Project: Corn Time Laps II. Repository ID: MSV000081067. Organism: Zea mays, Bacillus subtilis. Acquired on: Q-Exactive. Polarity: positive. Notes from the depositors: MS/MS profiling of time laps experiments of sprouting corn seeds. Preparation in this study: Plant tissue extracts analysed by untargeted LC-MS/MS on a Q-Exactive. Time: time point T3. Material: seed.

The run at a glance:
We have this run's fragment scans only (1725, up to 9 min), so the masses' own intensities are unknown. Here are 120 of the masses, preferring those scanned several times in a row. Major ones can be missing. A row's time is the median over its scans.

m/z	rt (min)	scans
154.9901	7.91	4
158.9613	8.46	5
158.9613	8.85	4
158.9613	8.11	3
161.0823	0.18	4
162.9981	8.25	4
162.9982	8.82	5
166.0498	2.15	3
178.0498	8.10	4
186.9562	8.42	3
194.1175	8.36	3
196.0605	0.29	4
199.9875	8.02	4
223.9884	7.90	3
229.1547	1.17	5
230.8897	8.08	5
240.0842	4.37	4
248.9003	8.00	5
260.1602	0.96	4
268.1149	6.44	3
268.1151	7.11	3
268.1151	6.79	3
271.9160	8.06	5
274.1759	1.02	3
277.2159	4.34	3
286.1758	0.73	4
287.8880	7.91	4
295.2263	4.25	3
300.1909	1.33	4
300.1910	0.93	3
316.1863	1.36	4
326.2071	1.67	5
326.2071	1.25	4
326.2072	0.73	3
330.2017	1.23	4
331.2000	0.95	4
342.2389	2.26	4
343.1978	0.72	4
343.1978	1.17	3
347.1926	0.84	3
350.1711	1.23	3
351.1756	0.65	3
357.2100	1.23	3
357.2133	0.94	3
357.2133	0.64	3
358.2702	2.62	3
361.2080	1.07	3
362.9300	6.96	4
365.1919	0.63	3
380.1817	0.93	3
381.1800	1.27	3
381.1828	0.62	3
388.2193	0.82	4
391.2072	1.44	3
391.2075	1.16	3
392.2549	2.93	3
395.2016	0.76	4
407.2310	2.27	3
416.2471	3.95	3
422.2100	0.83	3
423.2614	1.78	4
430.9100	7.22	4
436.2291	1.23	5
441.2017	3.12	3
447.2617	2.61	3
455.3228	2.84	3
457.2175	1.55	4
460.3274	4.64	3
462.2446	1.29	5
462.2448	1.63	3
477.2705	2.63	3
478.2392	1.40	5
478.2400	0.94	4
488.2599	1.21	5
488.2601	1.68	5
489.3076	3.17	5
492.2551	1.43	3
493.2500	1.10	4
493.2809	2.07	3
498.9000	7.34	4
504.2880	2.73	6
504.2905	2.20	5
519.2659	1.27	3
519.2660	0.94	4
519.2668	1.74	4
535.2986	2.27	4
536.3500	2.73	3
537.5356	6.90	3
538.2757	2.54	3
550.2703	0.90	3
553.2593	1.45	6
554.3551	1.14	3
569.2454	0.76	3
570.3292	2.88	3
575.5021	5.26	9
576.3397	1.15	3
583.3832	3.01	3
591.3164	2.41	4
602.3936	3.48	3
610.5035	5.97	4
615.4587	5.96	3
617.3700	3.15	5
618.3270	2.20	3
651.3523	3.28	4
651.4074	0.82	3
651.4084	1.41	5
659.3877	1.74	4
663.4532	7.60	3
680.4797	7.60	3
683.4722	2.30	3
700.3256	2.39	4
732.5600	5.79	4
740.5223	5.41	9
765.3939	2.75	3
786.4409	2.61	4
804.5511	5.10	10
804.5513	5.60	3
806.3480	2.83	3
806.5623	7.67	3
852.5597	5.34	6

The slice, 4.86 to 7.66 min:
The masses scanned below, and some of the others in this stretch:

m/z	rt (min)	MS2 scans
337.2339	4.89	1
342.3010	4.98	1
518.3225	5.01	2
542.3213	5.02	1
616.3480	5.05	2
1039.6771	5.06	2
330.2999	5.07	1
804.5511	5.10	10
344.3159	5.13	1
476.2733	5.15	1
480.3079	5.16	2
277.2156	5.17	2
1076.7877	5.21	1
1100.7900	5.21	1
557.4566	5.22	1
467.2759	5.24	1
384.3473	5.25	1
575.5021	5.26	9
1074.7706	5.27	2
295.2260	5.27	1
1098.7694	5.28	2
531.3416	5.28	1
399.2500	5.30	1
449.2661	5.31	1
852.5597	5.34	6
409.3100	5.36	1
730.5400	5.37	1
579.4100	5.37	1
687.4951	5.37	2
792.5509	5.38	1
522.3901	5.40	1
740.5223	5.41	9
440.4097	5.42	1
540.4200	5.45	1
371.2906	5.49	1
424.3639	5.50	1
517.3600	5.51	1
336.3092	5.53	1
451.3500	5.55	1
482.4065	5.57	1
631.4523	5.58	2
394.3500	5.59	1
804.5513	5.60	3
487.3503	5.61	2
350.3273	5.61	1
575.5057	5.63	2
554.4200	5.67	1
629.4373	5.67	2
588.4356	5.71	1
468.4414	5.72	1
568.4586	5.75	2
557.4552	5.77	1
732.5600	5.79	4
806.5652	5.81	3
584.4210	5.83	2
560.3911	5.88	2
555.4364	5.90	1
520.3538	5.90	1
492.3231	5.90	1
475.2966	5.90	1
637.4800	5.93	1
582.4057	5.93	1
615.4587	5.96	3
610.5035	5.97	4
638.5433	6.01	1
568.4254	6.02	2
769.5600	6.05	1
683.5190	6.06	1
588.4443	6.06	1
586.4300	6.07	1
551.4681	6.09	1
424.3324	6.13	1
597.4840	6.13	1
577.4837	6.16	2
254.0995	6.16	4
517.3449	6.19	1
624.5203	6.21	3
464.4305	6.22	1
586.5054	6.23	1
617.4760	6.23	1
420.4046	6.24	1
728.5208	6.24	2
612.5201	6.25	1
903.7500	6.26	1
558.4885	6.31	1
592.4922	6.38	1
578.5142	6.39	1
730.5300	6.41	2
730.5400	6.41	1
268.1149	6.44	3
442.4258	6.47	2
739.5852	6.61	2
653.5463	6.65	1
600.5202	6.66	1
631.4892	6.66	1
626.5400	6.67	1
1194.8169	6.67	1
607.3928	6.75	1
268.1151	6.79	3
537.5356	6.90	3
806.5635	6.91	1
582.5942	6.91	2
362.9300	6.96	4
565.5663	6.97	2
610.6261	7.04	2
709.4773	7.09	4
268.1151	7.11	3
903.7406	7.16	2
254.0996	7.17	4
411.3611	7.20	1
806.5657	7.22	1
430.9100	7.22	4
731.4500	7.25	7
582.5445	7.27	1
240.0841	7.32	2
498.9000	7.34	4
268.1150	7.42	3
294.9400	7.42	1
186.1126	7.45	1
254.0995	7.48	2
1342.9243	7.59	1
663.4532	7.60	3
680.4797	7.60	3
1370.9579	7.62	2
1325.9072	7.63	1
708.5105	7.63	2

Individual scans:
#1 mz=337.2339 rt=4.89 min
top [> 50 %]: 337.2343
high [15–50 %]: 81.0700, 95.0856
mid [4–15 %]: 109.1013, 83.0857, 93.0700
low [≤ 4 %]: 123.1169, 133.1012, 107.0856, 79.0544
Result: A weak lead: FA 18:1;O2, C18H34O4, [M+Na]+. Another ion of the same compound would help confirm this. (p = 0.54).
Peak assignments: 79.0544 C6H7+ | 81.0700 C6H9+ | 83.0857 C6H11+ | 93.0700 C7H9+ | 95.0856 C7H11+ | 107.0856 C8H11+ | 109.1013 C8H13+ | 123.1169 C9H15+ | 133.1012 C10H13+ | 337.2343 C18H34NaO4+ (precursor)

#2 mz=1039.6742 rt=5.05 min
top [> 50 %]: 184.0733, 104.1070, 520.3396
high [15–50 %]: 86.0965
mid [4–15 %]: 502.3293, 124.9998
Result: Best ion formula, uncertain: C52H101N2O14P2+. (p = 0.84).
Peak assignments: 86.0965 C5H12N+ | 104.1070 C5H14NO+ | 124.9998 C2H6O4P+ | 184.0733 C5H15NO4P+

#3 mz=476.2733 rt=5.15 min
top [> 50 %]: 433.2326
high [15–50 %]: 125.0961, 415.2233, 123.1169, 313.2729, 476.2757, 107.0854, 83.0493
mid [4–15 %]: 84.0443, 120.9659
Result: Probably LPE 16:0, C21H44NO7P, as [M+Na]+. A better scan would help confirm this. (p = 0.79).
Peak assignments: 83.0493 C5H7O+ | 84.0443 C4H6NO+ | 107.0854 C8H11+ | 123.1169 C9H15+ | 125.0961 C8H13O+ | 313.2729 C19H37O3+ (loss of C2H7NNaO4P) | 415.2233 C19H37NaO6P+ (loss of C2H7NO) | 433.2326 C19H39NaO7P+ (loss of C2H5N) | 476.2757 C21H44NNaO7P+ (precursor)

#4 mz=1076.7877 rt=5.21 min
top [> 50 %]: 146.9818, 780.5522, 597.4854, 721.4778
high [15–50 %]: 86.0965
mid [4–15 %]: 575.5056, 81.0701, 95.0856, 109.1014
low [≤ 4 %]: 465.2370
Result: Fragments with one fitting formula: 95.0856 C7H11+, 86.0965 C5H12N+, 81.0701 C6H9+. No formula scored well. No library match.

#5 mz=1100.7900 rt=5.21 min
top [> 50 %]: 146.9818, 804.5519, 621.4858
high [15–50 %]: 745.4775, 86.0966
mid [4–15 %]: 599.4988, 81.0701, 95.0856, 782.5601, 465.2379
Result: Fragments with one fitting formula: 95.0856 C7H11+, 86.0966 C5H12N+, 81.0701 C6H9+. No formula scored well. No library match.

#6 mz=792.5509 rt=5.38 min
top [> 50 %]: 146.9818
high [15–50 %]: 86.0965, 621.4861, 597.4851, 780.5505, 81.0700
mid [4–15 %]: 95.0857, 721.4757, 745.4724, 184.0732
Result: Best ion formula, uncertain: C43H80NNaO8P+.
Peak assignments: 81.0700 C6H9+ | 86.0965 C5H12N+ | 95.0857 C7H11+ | 146.9818 C2H5NaO4P+ | 721.4757 C39H71NaO8P+ (loss of C4H9N)

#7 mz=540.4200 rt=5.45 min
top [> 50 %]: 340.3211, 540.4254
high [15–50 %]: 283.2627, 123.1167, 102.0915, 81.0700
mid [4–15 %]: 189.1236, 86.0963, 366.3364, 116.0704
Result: Fragments with one fitting formula: 123.1167 C9H15+, 102.0915 C5H12NO+, 86.0963 C5H12N+, 81.0700 C6H9+. No formula scored well. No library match.

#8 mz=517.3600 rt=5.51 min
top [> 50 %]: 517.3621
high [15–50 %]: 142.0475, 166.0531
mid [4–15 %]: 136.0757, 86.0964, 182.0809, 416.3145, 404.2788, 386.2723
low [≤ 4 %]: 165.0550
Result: Best ion formula, uncertain: C28H50N2NaO5+. (p = 0.51).
Peak assignments: 86.0964 C5H12N+ | 136.0757 C8H10NO+ | 142.0475 C4H9NNaO3+ | 165.0550 C9H9O3+ | 166.0531 C11H6N2+• | 182.0809 C9H12NO3+ | 517.3621 C28H50N2NaO5+ (precursor)

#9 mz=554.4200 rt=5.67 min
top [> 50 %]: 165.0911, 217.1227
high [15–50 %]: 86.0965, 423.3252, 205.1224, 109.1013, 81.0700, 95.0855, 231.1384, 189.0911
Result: Best ion formula, uncertain: C35H56NO4+. (p = 0.78).
Peak assignments: 81.0700 C6H9+ | 86.0965 C5H12N+ | 95.0855 C7H11+ | 109.1013 C8H13+ | 165.0911 C10H13O2+ | 189.0911 C12H13O2+ | 205.1224 C13H17O2+ | 217.1227 C14H17O2+ | 231.1384 C15H19O2+ | 423.3252 C29H43O2+ (loss of C6H13NO2)

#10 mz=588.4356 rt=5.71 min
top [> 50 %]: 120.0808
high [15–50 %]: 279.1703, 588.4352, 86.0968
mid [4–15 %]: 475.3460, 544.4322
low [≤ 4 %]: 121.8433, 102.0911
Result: Best ion formula, uncertain: C34H58N3O5+. (p = 0.59).
Candidates for C34H57N3O5 [M+H]+, with the chance of each: CCCCCCCCCCCCCCCC(=O)NC(Cc1ccccc1)C(=O)NC(C(=O)NC(C)C(=O)O)C(C)CC (in silico) (0.12) | other (0.88)
Peak assignments: 86.0968 C5H12N+ | 120.0808 C8H10N+ | 279.1703 C15H23N2O3+ | 588.4352 C34H58N3O5+ (precursor)

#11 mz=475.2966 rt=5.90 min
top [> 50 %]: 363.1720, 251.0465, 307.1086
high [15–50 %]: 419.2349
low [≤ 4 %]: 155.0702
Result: [M+H]+ of C28H43O4P; best candidate, uncertain: bis(2,4-ditert-butylphenyl) hydrogen phosphate, CC(C)(C)c1ccc(OP(=O)(O)Oc2ccc(C(C)(C)C)cc2C(C)(C)C)c(C(C)(C)C)c1. (p = 0.59).
Candidates for C28H43O4P [M+H]+, with the chance of each: bis(2,4-ditert-butylphenyl) hydrogen phosphate, CC(C)(C)c1ccc(OP(=O)(O)Oc2ccc(C(C)(C)C)cc2C(C)(C)C)c(C(C)(C)C)c1 (0.59) | other (0.41)
Peak assignments: 251.0465 C12H12O4P+ | 307.1086 C16H20O4P+ (loss of C12H24) | 363.1720 C20H28O4P+ (loss of C8H16) | 419.2349 C24H36O4P+ (loss of C4H8)

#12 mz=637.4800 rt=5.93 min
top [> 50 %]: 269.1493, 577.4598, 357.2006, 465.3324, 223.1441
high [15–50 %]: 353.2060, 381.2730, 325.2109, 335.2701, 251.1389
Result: Best ion formula, uncertain: C36H65N2O7+. Another ion of the same compound would help confirm this. (p = 0.63).
Peak assignments: 223.1441 C12H19N2O2+ | 251.1389 C13H19N2O3+ | 269.1493 C13H21N2O4+ | 325.2109 C17H29N2O4+ | 335.2701 C20H35N2O2+ | 353.2060 C18H29N2O5+ | 357.2006 C17H29N2O6+ | 381.2730 C21H37N2O4+ | 465.3324 C26H45N2O5+ (loss of C10H20O2) | 577.4598 C34H61N2O5+ (loss of C2H4O2)

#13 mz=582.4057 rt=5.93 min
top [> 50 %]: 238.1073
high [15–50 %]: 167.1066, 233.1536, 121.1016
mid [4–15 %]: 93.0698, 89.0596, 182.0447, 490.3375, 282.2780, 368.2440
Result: Fragments with one fitting formula: 121.1016 C9H13+, 93.0698 C7H9+, 89.0596 C4H9O2+. No formula scored well. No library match.

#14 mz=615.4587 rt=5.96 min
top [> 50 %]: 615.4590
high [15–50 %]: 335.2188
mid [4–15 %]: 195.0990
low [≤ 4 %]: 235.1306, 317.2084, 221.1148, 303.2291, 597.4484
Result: Best ion formula, uncertain: C36H64NaO6+. (p = 0.74).
Peak assignments: 195.0990 C9H16NaO3+ | 235.1306 C12H20NaO3+ | 317.2084 C18H30NaO3+ | 335.2188 C18H32NaO4+ | 615.4590 C36H64NaO6+ (precursor)

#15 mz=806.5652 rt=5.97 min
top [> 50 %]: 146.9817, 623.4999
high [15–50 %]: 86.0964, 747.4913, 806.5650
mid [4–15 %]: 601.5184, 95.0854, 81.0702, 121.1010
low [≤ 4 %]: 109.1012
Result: C44H82NNaO8P+; most likely C44H82NO8P as [M+Na]+. No structure assigned. (p = 0.82).
Peak assignments: 81.0702 C6H9+ | 86.0964 C5H12N+ | 95.0854 C7H11+ | 121.1010 C9H13+ | 146.9817 C2H5NaO4P+ | 747.4913 C41H73NaO8P+ (loss of C3H9N) | 806.5650 C44H82NNaO8P+ (precursor)

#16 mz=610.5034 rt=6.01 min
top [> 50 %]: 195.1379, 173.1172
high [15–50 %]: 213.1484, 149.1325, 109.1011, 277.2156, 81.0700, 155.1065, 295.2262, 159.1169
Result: C36H68NO6+; most likely C36H64O6 as [M+NH4]+. No structure assigned. (p = 0.74).
Peak assignments: 81.0700 C6H9+ | 109.1011 C8H13+ | 149.1325 C11H17+ | 155.1065 C9H15O2+ | 159.1169 C12H15+ | 173.1172 C9H17O3+ | 195.1379 C12H19O2+ | 213.1484 C12H21O3+ | 277.2156 C18H29O2+ | 295.2262 C18H31O3+

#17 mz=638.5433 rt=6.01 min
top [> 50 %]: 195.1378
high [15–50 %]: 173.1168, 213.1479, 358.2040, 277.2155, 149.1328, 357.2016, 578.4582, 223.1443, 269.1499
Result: Fragments with one fitting formula: 149.1328 C11H17+. No formula scored well. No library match.

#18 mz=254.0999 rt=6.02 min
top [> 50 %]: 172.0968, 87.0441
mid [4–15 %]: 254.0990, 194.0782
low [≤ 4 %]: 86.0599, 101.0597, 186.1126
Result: [M+Na]+ of C10H17NO5; best candidate, uncertain: 2-[acetyl(2-acetyloxyethyl)amino]ethyl acetate, CC(=O)OCCN(CCOC(C)=O)C(C)=O. (p = 0.65). Class: Carboxylic acids and derivatives.
Candidates for C10H17NO5 [M+Na]+, with the chance of each: 2-[acetyl(2-acetyloxyethyl)amino]ethyl acetate, CC(=O)OCCN(CCOC(C)=O)C(C)=O (0.65) | other (0.35)
Peak assignments: 87.0441 C4H7O2+ (loss of C6H10NNaO3) | 172.0968 C8H14NO3+ (loss of C2H3NaO2) | 194.0782 C8H13NNaO3+ (loss of C2H4O2) | 254.0990 C10H17NNaO5+ (precursor)

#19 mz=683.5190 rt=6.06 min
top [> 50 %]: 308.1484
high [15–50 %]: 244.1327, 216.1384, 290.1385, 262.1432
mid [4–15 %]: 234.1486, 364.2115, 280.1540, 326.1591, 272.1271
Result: Best ion formula, uncertain: C38H71N2O8+. (p = 0.58).
Peak assignments: 216.1384 C14H18NO+ | 234.1486 C14H20NO2+ | 244.1327 C15H18NO2+ | 262.1432 C15H20NO3+ | 272.1271 C16H18NO3+ | 280.1540 C15H22NO4+ | 290.1385 C16H20NO4+ | 308.1484 C16H22NO5+ | 326.1591 C16H24NO6+ | 364.2115 C20H30NO5+

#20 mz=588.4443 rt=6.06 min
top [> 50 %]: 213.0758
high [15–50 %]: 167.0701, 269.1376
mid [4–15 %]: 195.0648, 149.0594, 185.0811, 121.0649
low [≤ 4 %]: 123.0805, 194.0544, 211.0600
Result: C32H62NO8+; most likely C32H58O8 as [M+NH4]+. No structure assigned. (p = 0.86).
Candidates for C32H58O8 [M+NH4]+, with the chance of each: tris(2-ethylhexyl) 2-acetyloxypropane-1,2,3-tricarboxylate, CCCCC(CC)COC(=O)CC(CC(=O)OCC(CC)CCCC)(OC(C)=O)C(=O)OCC(CC)CCCC (0.27) | other (0.73)
Peak assignments: 121.0649 C8H9O+ | 149.0594 C9H9O2+ | 167.0701 C9H11O3+ | 185.0811 C9H13O4+ | 195.0648 C10H11O4+ | 213.0758 C10H13O5+ | 269.1376 C14H21O5+

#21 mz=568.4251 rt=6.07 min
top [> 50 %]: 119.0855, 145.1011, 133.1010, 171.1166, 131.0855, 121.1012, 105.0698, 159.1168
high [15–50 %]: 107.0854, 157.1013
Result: Best ion formula, uncertain: C40H55O2+. The selected precursor is its M+1 isotope peak. (p = 0.54)

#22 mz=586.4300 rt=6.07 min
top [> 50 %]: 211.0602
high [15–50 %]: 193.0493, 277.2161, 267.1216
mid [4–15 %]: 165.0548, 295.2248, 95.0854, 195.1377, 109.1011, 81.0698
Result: C32H60NO8+; most likely C32H56O8 as [M+NH4]+. No structure assigned. Another ion of the same compound would help confirm this. (p = 0.78).
Peak assignments: 81.0698 C6H9+ | 95.0854 C7H11+ | 109.1011 C8H13+ | 165.0548 C9H9O3+ | 193.0493 C10H9O4+ | 195.1377 C12H19O2+ | 211.0602 C10H11O5+ | 267.1216 C14H19O5+ | 277.2161 C18H29O2+

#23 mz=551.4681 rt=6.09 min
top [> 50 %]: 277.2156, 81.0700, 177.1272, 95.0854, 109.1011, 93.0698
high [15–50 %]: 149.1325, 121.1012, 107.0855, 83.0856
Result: Best ion formula, uncertain: C34H63O5+. (p = 0.68).
Peak assignments: 81.0700 C6H9+ | 83.0856 C6H11+ | 93.0698 C7H9+ | 95.0854 C7H11+ | 107.0855 C8H11+ | 109.1011 C8H13+ | 121.1012 C9H13+ | 149.1325 C11H17+ | 177.1272 C12H17O+ | 277.2156 C18H29O2+

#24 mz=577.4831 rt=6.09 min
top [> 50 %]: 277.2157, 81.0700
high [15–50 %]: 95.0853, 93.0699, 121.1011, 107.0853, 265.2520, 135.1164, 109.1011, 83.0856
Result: Best ion formula, uncertain: C36H65O5+. A better scan would help confirm this. (p = 0.88).
Peak assignments: 81.0700 C6H9+ | 83.0856 C6H11+ | 93.0699 C7H9+ | 95.0853 C7H11+ | 107.0853 C8H11+ | 109.1011 C8H13+ | 121.1011 C9H13+ | 135.1164 C10H15+ | 265.2520 C18H33O+ | 277.2157 C18H29O2+

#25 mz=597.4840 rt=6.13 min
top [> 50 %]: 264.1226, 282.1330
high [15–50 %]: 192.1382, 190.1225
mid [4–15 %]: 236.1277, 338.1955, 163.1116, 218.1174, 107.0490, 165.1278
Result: Best ion formula, uncertain: C34H65N2O6+. Another ion of the same compound would help confirm this. (p = 0.66).
Peak assignments: 107.0490 C7H7O+ | 163.1116 C11H15O+ | 165.1278 C11H17O+ | 190.1225 C12H16NO+ | 192.1382 C12H18NO+ | 218.1174 C13H16NO2+ | 236.1277 C13H18NO3+ | 264.1226 C14H18NO4+ | 282.1330 C14H20NO5+

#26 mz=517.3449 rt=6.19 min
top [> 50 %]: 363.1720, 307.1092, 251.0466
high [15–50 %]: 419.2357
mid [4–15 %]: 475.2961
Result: Best ion formula, uncertain: C31H50O4P+. (p = 0.59).
Candidates for C31H49O4P [M+H]+, with the chance of each: CC(C)OP(=O)(Oc1ccc(C(C)(C)C)cc1C(C)(C)C)Oc1ccc(C(C)(C)C)cc1C(C)(C)C (in silico) (0.12) | other (0.88)
Peak assignments: 251.0466 C12H12O4P+ | 307.1092 C16H20O4P+ | 363.1720 C20H28O4P+ (loss of C11H22) | 419.2357 C24H36O4P+ (loss of C7H14) | 475.2961 C28H44O4P+ (loss of C3H6)

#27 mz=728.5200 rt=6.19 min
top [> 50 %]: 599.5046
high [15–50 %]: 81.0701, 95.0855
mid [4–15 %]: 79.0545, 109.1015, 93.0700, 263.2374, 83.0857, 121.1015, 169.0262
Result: Likely CCCCCC=CCC=CCCCCCCCC(=O)OCC(COP(=O)(O)OC)OC(=O)CCCCCCCC=CCC=CCCCCC or a close isomer (C40H71O8P, [M+NH4]+). (p = 0.72).
Peak assignments: 79.0545 C6H7+ | 81.0701 C6H9+ | 83.0857 C6H11+ | 93.0700 C7H9+ | 95.0855 C7H11+ | 109.1015 C8H13+ | 121.1015 C9H13+ | 169.0262 C4H10O5P+ | 263.2374 C18H31O+ | 599.5046 C39H67O4+

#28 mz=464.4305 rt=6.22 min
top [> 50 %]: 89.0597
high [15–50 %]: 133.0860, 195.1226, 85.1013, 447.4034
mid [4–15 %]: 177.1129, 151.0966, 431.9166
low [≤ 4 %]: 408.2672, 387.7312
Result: [M+NH4]+ of C26H54O5; a weak lead is 2-[2-[2-(2-octadecoxyethoxy)ethoxy]ethoxy]ethanol, CCCCCCCCCCCCCCCCCCOCCOCCOCCOCCO or something close to it. (p = 0.68).
Peak assignments: 85.1013 C6H13+ | 151.0966 C6H15O4+ | 195.1226 C8H19O5+ | 447.4034 C26H55O5+ (loss of NH3)

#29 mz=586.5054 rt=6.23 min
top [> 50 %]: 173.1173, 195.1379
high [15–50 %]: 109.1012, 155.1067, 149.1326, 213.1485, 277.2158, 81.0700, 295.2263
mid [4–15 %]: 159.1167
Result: C34H68NO6+; most likely C34H64O6 as [M+NH4]+. No structure assigned. A better scan would help confirm this. (p = 0.82).
Peak assignments: 81.0700 C6H9+ | 109.1012 C8H13+ | 149.1326 C11H17+ | 155.1067 C9H15O2+ | 159.1167 C12H15+ | 173.1173 C9H17O3+ | 195.1379 C12H19O2+ | 213.1485 C12H21O3+ | 277.2158 C18H29O2+ | 295.2263 C18H31O3+

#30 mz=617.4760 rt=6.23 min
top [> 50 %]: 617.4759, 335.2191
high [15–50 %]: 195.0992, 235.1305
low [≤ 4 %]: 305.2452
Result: Best ion formula, uncertain: C36H66NaO6+. A better scan would help confirm this. (p = 0.87).
Candidates for C36H66O6 [M+Na]+, with the chance of each: CCCCCCCCC=CCCCCCCCC(=O)OC1CC(=O)OC(CCCCC(C)CC(C)(O)CCC(C)O)C1 (in silico) (0.06) | other (0.94)
Peak assignments: 195.0992 C9H16NaO3+ | 235.1305 C12H20NaO3+ | 305.2452 C18H34NaO2+ | 335.2191 C18H32NaO4+ | 617.4759 C36H66NaO6+ (precursor)

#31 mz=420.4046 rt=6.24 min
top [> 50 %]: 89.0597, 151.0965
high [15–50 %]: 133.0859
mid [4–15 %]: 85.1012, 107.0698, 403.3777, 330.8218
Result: [M+NH4]+ of C24H50O4; a weak lead is 2-[2-(2-octadecoxyethoxy)ethoxy]ethanol, CCCCCCCCCCCCCCCCCCOCCOCCOCCO or something close to it. (p = 0.66).
Peak assignments: 85.1012 C6H13+ | 107.0698 C4H11O3+ | 151.0965 C6H15O4+ | 403.3777 C24H51O4+ (loss of NH3)

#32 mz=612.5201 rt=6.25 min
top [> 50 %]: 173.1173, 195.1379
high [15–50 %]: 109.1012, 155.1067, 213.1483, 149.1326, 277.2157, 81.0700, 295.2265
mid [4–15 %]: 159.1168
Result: Best ion formula, uncertain: C36H70NO6+. (p = 0.65).
Peak assignments: 81.0700 C6H9+ | 109.1012 C8H13+ | 149.1326 C11H17+ | 155.1067 C9H15O2+ | 159.1168 C12H15+ | 173.1173 C9H17O3+ | 195.1379 C12H19O2+ | 213.1483 C12H21O3+ | 277.2157 C18H29O2+ | 295.2265 C18H31O3+

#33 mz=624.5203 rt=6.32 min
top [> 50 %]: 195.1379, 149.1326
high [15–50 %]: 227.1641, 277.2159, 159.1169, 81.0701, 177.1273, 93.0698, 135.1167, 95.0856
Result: C37H70NO6+; most likely C37H66O6 as [M+NH4]+. No structure assigned. (p = 0.80).
Peak assignments: 81.0701 C6H9+ | 93.0698 C7H9+ | 95.0856 C7H11+ | 135.1167 C10H15+ | 149.1326 C11H17+ | 159.1169 C12H15+ | 177.1273 C12H17O+ | 195.1379 C12H19O2+ | 227.1641 C13H23O3+ | 277.2159 C18H29O2+

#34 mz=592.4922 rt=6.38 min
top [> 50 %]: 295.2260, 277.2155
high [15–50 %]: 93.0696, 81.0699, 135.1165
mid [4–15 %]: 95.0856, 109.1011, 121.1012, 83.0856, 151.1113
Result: C36H66NO5+; most likely C36H62O5 as [M+NH4]+. No structure assigned. (p = 0.83).
Peak assignments: 81.0699 C6H9+ | 83.0856 C6H11+ | 93.0696 C7H9+ | 95.0856 C7H11+ | 109.1011 C8H13+ | 121.1012 C9H13+ | 135.1165 C10H15+ | 151.1113 C10H15O+ | 277.2155 C18H29O2+ | 295.2260 C18H31O3+

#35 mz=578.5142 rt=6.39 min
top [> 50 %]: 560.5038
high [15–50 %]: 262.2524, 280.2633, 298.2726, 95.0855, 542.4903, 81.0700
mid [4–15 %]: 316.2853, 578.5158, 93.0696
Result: C36H68NO4+; most likely C36H67NO4 as [M+H]+. No structure assigned. (p = 0.98).
Peak assignments: 81.0700 C6H9+ | 93.0696 C7H9+ | 95.0855 C7H11+ | 262.2524 C18H32N+ | 280.2633 C18H34NO+ | 298.2726 C18H36NO2+ | 316.2853 C18H38NO3+ | 542.4903 C36H64NO2+ (loss of 2 H2O) | 560.5038 C36H66NO3+ (loss of H2O) | 578.5158 C36H68NO4+ (precursor)

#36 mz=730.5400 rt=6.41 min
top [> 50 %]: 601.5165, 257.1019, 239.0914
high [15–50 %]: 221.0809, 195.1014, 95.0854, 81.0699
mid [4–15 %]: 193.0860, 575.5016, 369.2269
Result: Best ion formula, uncertain: C40H77NO8P+. A better scan would help confirm this. (p = 0.55).
Peak assignments: 81.0699 C6H9+ | 95.0854 C7H11+ | 193.0860 C11H13O3+ | 195.1014 C11H15O3+ | 221.0809 C12H13O4+ | 239.0914 C12H15O5+ | 575.5016 C37H67O4+ (loss of C3H10NO4P) | 601.5165 C39H69O4+

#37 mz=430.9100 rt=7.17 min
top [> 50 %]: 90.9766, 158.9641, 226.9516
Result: Likely salt cluster ion. (p = 0.80)

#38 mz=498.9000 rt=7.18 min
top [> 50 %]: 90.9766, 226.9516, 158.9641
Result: Likely salt cluster ion. (p = 0.96)

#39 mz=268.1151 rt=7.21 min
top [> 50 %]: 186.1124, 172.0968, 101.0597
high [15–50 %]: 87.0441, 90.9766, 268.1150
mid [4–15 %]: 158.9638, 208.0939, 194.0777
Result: C11H19NNaO5+; most likely C11H19NO5 as [M+Na]+. No structure assigned. Another ion of the same compound would help confirm this. (p = 0.83).
Peak assignments: 87.0441 C4H7O2+ (loss of C7H12NNaO3) | 101.0597 C5H9O2+ (loss of C6H10NNaO3) | 172.0968 C8H14NO3+ (loss of C3H5NaO2) | 186.1124 C9H16NO3+ (loss of C2H3NaO2) | 194.0777 C8H13NNaO3+ (loss of C3H6O2) | 208.0939 C9H15NNaO3+ (loss of C2H4O2) | 268.1150 C11H19NNaO5+ (precursor)

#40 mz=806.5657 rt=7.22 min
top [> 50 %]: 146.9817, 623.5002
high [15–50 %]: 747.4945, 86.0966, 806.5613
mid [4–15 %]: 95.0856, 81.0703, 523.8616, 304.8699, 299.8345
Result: Best ion formula, uncertain: C44H82NNaO8P+. (p = 0.63).
Peak assignments: 81.0703 C6H9+ | 86.0966 C5H12N+ | 95.0856 C7H11+ | 146.9817 C2H5NaO4P+ | 747.4945 C41H73NaO8P+ (loss of C3H9N) | 806.5613 C44H82NNaO8P+ (precursor)

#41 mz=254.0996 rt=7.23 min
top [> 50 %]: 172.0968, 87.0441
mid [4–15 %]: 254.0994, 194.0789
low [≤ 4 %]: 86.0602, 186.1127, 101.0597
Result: [M+Na]+ of C10H17NO5; best candidate, uncertain: 2-[acetyl(2-acetyloxyethyl)amino]ethyl acetate, CC(=O)OCCN(CCOC(C)=O)C(C)=O. (p = 0.65).
Candidates for C10H17NO5 [M+Na]+, with the chance of each: 2-[acetyl(2-acetyloxyethyl)amino]ethyl acetate, CC(=O)OCCN(CCOC(C)=O)C(C)=O (0.65) | other (0.35)
Peak assignments: 87.0441 C4H7O2+ (loss of C6H10NNaO3) | 172.0968 C8H14NO3+ (loss of C2H3NaO2) | 194.0789 C8H13NNaO3+ (loss of C2H4O2) | 254.0994 C10H17NNaO5+ (precursor)

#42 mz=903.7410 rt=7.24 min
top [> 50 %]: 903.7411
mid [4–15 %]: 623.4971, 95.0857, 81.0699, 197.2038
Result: Ion formula C57H100NaO6+; adduct and structure open. A better scan would help confirm this. (p = 0.96).
Peak assignments: 81.0699 C6H9+ | 95.0857 C7H11+ | 903.7411 C57H100NaO6+ (precursor)

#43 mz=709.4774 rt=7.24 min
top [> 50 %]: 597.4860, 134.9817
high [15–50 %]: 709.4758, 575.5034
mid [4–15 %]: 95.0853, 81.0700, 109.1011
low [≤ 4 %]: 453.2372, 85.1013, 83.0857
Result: C38H71NaO8P+; most likely C38H71O8P as [M+Na]+. No structure assigned. (p = 0.99).
Peak assignments: 81.0700 C6H9+ | 95.0853 C7H11+ | 109.1011 C8H13+ | 134.9817 CH5NaO4P+ | 709.4758 C38H71NaO8P+ (precursor)

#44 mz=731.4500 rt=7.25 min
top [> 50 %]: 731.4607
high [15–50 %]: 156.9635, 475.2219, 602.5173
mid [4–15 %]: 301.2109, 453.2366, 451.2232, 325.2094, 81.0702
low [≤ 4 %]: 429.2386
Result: Fragments with one fitting formula: 81.0702 C6H9+. No formula scored well. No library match.

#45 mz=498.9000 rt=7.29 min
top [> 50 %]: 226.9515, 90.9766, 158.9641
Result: Likely salt cluster ion. (p = 0.96)

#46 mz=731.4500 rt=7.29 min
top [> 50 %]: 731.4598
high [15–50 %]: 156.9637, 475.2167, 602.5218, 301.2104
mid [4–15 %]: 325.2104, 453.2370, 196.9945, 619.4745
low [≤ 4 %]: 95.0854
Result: Fragments with one fitting formula: 95.0854 C7H11+. No formula scored well. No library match.

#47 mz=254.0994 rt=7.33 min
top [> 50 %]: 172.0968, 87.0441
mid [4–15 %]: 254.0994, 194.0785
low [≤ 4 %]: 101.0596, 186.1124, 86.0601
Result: [M+Na]+ of C10H17NO5; best candidate, uncertain: 2-[acetyl(2-acetyloxyethyl)amino]ethyl acetate, CC(=O)OCCN(CCOC(C)=O)C(C)=O. (p = 0.65).
Candidates for C10H17NO5 [M+Na]+, with the chance of each: 2-[acetyl(2-acetyloxyethyl)amino]ethyl acetate, CC(=O)OCCN(CCOC(C)=O)C(C)=O (0.65) | other (0.35)
Peak assignments: 87.0441 C4H7O2+ (loss of C6H10NNaO3) | 172.0968 C8H14NO3+ (loss of C2H3NaO2) | 194.0785 C8H13NNaO3+ (loss of C2H4O2) | 254.0994 C10H17NNaO5+ (precursor)

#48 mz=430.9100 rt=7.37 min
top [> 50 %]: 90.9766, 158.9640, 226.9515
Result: Likely salt cluster ion. (p = 0.80)

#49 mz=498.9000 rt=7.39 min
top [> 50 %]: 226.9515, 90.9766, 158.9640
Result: Likely salt cluster ion. (p = 0.96)

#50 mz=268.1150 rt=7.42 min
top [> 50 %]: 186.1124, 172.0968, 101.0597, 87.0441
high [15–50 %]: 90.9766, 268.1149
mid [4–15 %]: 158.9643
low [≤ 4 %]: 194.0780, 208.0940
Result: C11H19NNaO5+; most likely C11H19NO5 as [M+Na]+. No structure assigned. (p = 0.84). Class: Carboxylic acids and derivatives. Another ion of the same compound would help confirm this.
Peak assignments: 87.0441 C4H7O2+ (loss of C7H12NNaO3) | 101.0597 C5H9O2+ (loss of C6H10NNaO3) | 172.0968 C8H14NO3+ (loss of C3H5NaO2) | 186.1124 C9H16NO3+ (loss of C2H3NaO2) | 268.1149 C11H19NNaO5+ (precursor)

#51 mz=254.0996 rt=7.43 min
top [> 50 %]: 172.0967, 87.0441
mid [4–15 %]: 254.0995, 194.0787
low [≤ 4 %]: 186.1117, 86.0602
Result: [M+Na]+ of C10H17NO5; best candidate, uncertain: 2-[acetyl(2-acetyloxyethyl)amino]ethyl acetate, CC(=O)OCCN(CCOC(C)=O)C(C)=O. (p = 0.65).
Candidates for C10H17NO5 [M+Na]+, with the chance of each: 2-[acetyl(2-acetyloxyethyl)amino]ethyl acetate, CC(=O)OCCN(CCOC(C)=O)C(C)=O (0.65) | other (0.35)
Peak assignments: 87.0441 C4H7O2+ (loss of C6H10NNaO3) | 172.0967 C8H14NO3+ (loss of C2H3NaO2) | 194.0787 C8H13NNaO3+ (loss of C2H4O2) | 254.0995 C10H17NNaO5+ (precursor)

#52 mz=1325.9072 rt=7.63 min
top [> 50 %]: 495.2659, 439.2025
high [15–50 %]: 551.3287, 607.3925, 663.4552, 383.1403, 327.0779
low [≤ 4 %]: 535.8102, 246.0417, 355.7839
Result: [2M+H]+ of C42H63O4P; best candidate, uncertain: Tris(2,4-di-tert-butylphenyl)phosphate, CC(C)(C)c1ccc(OP(=O)(Oc2ccc(C(C)(C)C)cc2C(C)(C)C)Oc2ccc(C(C)(C)C)cc2C(C)(C)C)c(C(C)(C)C)c1. Another ion of the same compound would help confirm this. (p = 0.61).
Peak assignments: 327.0779 C18H16O4P+

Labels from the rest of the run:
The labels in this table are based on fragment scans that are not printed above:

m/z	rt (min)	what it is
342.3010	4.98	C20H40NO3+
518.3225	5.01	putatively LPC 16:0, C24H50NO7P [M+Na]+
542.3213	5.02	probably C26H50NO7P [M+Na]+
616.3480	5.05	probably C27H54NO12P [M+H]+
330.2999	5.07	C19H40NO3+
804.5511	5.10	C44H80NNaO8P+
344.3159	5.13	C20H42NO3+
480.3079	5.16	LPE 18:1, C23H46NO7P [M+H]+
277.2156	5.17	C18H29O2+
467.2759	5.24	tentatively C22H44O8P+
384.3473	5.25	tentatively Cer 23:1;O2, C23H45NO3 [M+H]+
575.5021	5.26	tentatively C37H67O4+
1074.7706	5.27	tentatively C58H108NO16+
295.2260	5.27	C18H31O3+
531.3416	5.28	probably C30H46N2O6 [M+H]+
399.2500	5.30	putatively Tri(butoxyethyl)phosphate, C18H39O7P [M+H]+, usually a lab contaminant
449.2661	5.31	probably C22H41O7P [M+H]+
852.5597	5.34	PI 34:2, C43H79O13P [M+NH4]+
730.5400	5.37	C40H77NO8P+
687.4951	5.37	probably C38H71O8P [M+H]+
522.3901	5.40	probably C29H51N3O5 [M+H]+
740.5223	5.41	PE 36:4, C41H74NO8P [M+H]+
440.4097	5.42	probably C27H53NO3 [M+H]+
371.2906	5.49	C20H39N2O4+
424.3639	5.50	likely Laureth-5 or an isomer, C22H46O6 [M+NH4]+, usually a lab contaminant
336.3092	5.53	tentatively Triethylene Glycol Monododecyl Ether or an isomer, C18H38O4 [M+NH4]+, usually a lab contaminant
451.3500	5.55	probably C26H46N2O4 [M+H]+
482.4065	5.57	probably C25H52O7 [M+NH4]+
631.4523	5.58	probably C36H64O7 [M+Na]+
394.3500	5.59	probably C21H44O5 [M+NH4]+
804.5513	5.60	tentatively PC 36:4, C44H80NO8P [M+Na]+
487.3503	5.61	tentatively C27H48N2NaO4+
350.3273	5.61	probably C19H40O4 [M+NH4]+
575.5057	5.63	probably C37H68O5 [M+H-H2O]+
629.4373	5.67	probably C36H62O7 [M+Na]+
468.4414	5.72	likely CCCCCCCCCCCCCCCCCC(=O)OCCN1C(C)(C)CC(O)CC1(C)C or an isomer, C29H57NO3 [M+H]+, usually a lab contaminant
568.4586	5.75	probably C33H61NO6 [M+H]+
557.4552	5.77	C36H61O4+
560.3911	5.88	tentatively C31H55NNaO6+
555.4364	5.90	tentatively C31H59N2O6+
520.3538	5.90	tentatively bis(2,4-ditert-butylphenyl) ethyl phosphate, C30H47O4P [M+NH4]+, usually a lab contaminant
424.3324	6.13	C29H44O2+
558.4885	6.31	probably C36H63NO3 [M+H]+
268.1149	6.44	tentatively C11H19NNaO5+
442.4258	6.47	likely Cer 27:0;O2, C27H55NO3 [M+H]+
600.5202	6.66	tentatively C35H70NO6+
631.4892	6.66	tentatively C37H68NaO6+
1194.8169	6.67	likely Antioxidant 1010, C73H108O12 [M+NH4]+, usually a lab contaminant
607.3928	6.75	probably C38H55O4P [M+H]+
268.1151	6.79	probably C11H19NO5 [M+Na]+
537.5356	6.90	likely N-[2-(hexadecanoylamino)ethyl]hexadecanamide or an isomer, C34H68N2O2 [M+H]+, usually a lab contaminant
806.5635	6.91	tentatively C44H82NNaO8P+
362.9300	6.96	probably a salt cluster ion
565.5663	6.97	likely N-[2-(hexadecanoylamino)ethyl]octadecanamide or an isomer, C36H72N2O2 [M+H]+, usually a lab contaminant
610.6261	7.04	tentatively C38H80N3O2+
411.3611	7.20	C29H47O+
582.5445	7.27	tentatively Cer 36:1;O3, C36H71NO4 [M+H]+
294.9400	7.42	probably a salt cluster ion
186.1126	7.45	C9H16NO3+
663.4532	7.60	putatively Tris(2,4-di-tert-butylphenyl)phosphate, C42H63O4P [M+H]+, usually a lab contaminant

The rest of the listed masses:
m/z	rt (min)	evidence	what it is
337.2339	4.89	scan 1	tentatively FA 18:1;O2, C18H34O4 [M+Na]+
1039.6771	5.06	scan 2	tentatively C52H101N2O14P2+
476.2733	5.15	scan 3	likely LPE 16:0, C21H44NO7P [M+Na]+
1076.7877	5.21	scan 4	unlabelled
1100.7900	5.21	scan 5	unlabelled
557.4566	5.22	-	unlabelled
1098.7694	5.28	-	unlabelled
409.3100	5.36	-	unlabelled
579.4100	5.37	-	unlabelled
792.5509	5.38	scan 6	tentatively C43H80NNaO8P+
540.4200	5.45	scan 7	unlabelled
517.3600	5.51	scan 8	tentatively C28H50N2NaO5+
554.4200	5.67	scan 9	tentatively C35H56NO4+
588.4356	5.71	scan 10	tentatively C34H58N3O5+
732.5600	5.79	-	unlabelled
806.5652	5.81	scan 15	probably C44H82NO8P [M+Na]+
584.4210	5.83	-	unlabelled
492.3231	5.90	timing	probably [M+NH4]+ of the molecule that gives 475.2966 (C28H43O4P), usually a lab contaminant
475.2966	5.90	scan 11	tentatively bis(2,4-ditert-butylphenyl) hydrogen phosphate, C28H43O4P [M+H]+, usually a lab contaminant
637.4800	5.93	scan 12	tentatively C36H65N2O7+
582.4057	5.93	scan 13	unlabelled
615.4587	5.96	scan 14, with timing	probably [M+Na]+ of the molecule that gives 610.5035 (C36H64O6)
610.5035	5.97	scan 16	probably C36H64O6 [M+NH4]+
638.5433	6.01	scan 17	unlabelled
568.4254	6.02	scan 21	perhaps an isotope peak of C40H55O2+
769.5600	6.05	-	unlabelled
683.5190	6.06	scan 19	tentatively C38H71N2O8+
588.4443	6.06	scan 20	probably C32H58O8 [M+NH4]+
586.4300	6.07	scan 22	probably C32H56O8 [M+NH4]+
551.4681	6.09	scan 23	tentatively C34H63O5+
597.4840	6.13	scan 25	tentatively C34H65N2O6+
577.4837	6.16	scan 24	tentatively C36H65O5+
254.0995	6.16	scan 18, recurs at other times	tentatively 2-[acetyl(2-acetyloxyethyl)amino]ethyl acetate, C10H17NO5 [M+Na]+, usually a lab contaminant (perhaps background, or a peak's tail)
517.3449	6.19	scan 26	tentatively C31H50O4P+
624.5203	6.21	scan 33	probably C37H66O6 [M+NH4]+
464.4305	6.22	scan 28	tentatively 2-[2-[2-(2-octadecoxyethoxy)ethoxy]ethoxy]ethanol or an isomer, C26H54O5 [M+NH4]+, usually a lab contaminant
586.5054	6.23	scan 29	probably C34H64O6 [M+NH4]+
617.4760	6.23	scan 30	tentatively C36H66NaO6+
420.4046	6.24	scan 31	tentatively 2-[2-(2-octadecoxyethoxy)ethoxy]ethanol or an isomer, C24H50O4 [M+NH4]+, usually a lab contaminant
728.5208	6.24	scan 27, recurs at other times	likely CCCCCC=CCC=CCCCCCCCC(=O)OCC(COP(=O)(O)OC)OC(=O)CCCCCCCC=CCC=CCCCCC or an isomer, C40H71O8P [M+NH4]+ (perhaps background, or a peak's tail)
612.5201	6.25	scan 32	tentatively C36H70NO6+
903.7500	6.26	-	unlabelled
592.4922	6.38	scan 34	probably C36H62O5 [M+NH4]+
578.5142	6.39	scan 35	probably C36H67NO4 [M+H]+
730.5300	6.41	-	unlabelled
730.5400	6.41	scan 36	tentatively C40H77NO8P+
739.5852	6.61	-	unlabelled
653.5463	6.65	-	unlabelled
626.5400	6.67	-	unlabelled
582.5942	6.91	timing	probably [M+NH4]+ of the molecule that gives 565.5663 (likely N-[2-(hexadecanoylamino)ethyl]octadecanamide or an isomer), usually a lab contaminant
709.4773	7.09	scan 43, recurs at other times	probably C38H71O8P [M+Na]+ (perhaps background, or a peak's tail)
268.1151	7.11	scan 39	probably C11H19NO5 [M+Na]+
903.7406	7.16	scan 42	probably C57H100NaO6+
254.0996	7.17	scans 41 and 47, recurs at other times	tentatively 2-[acetyl(2-acetyloxyethyl)amino]ethyl acetate, C10H17NO5 [M+Na]+, usually a lab contaminant (perhaps background, or a peak's tail)
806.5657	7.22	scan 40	tentatively C44H82NNaO8P+
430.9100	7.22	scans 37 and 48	probably a salt cluster ion
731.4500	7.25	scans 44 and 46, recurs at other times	unlabelled (perhaps background, or a peak's tail)
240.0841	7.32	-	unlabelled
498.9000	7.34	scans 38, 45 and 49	probably a salt cluster ion
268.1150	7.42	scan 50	probably C11H19NO5 [M+Na]+
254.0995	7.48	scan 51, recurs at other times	tentatively 2-[acetyl(2-acetyloxyethyl)amino]ethyl acetate, C10H17NO5 [M+Na]+, usually a lab contaminant (perhaps background, or a peak's tail)
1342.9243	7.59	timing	probably [2M+NH4]+ of the molecule that gives 663.4532 (putatively Tris(2,4-di-tert-butylphenyl)phosphate), usually a lab contaminant
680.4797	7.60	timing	probably [M+NH4]+ of the molecule that gives 663.4532 (putatively Tris(2,4-di-tert-butylphenyl)phosphate), usually a lab contaminant
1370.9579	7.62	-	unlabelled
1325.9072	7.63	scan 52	tentatively Tris(2,4-di-tert-butylphenyl)phosphate, C42H63O4P [2M+H]+, usually a lab contaminant
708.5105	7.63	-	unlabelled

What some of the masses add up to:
- At 5.90 min, 2 masses probably come from one molecule, tentatively bis(2,4-ditert-butylphenyl) hydrogen phosphate (C28H43O4P), usually a lab contaminant: 475.2966 [M+H]+ and 492.3231 [M+NH4]+.
- At 5.97 min, 2 masses probably come from one molecule, C36H64O6: 610.5035 [M+NH4]+ and 615.4587 [M+Na]+.
- At 6.97 min, 2 masses probably come from one molecule, likely N-[2-(hexadecanoylamino)ethyl]octadecanamide or an isomer (C36H72N2O2), usually a lab contaminant: 565.5663 [M+H]+ and 582.5942 [M+NH4]+.
- At 7.60 min, 3 masses probably come from one molecule, putatively Tris(2,4-di-tert-butylphenyl)phosphate (C42H63O4P), usually a lab contaminant: 663.4532 [M+H]+, 680.4797 [M+NH4]+ and 1342.9243 [2M+NH4]+.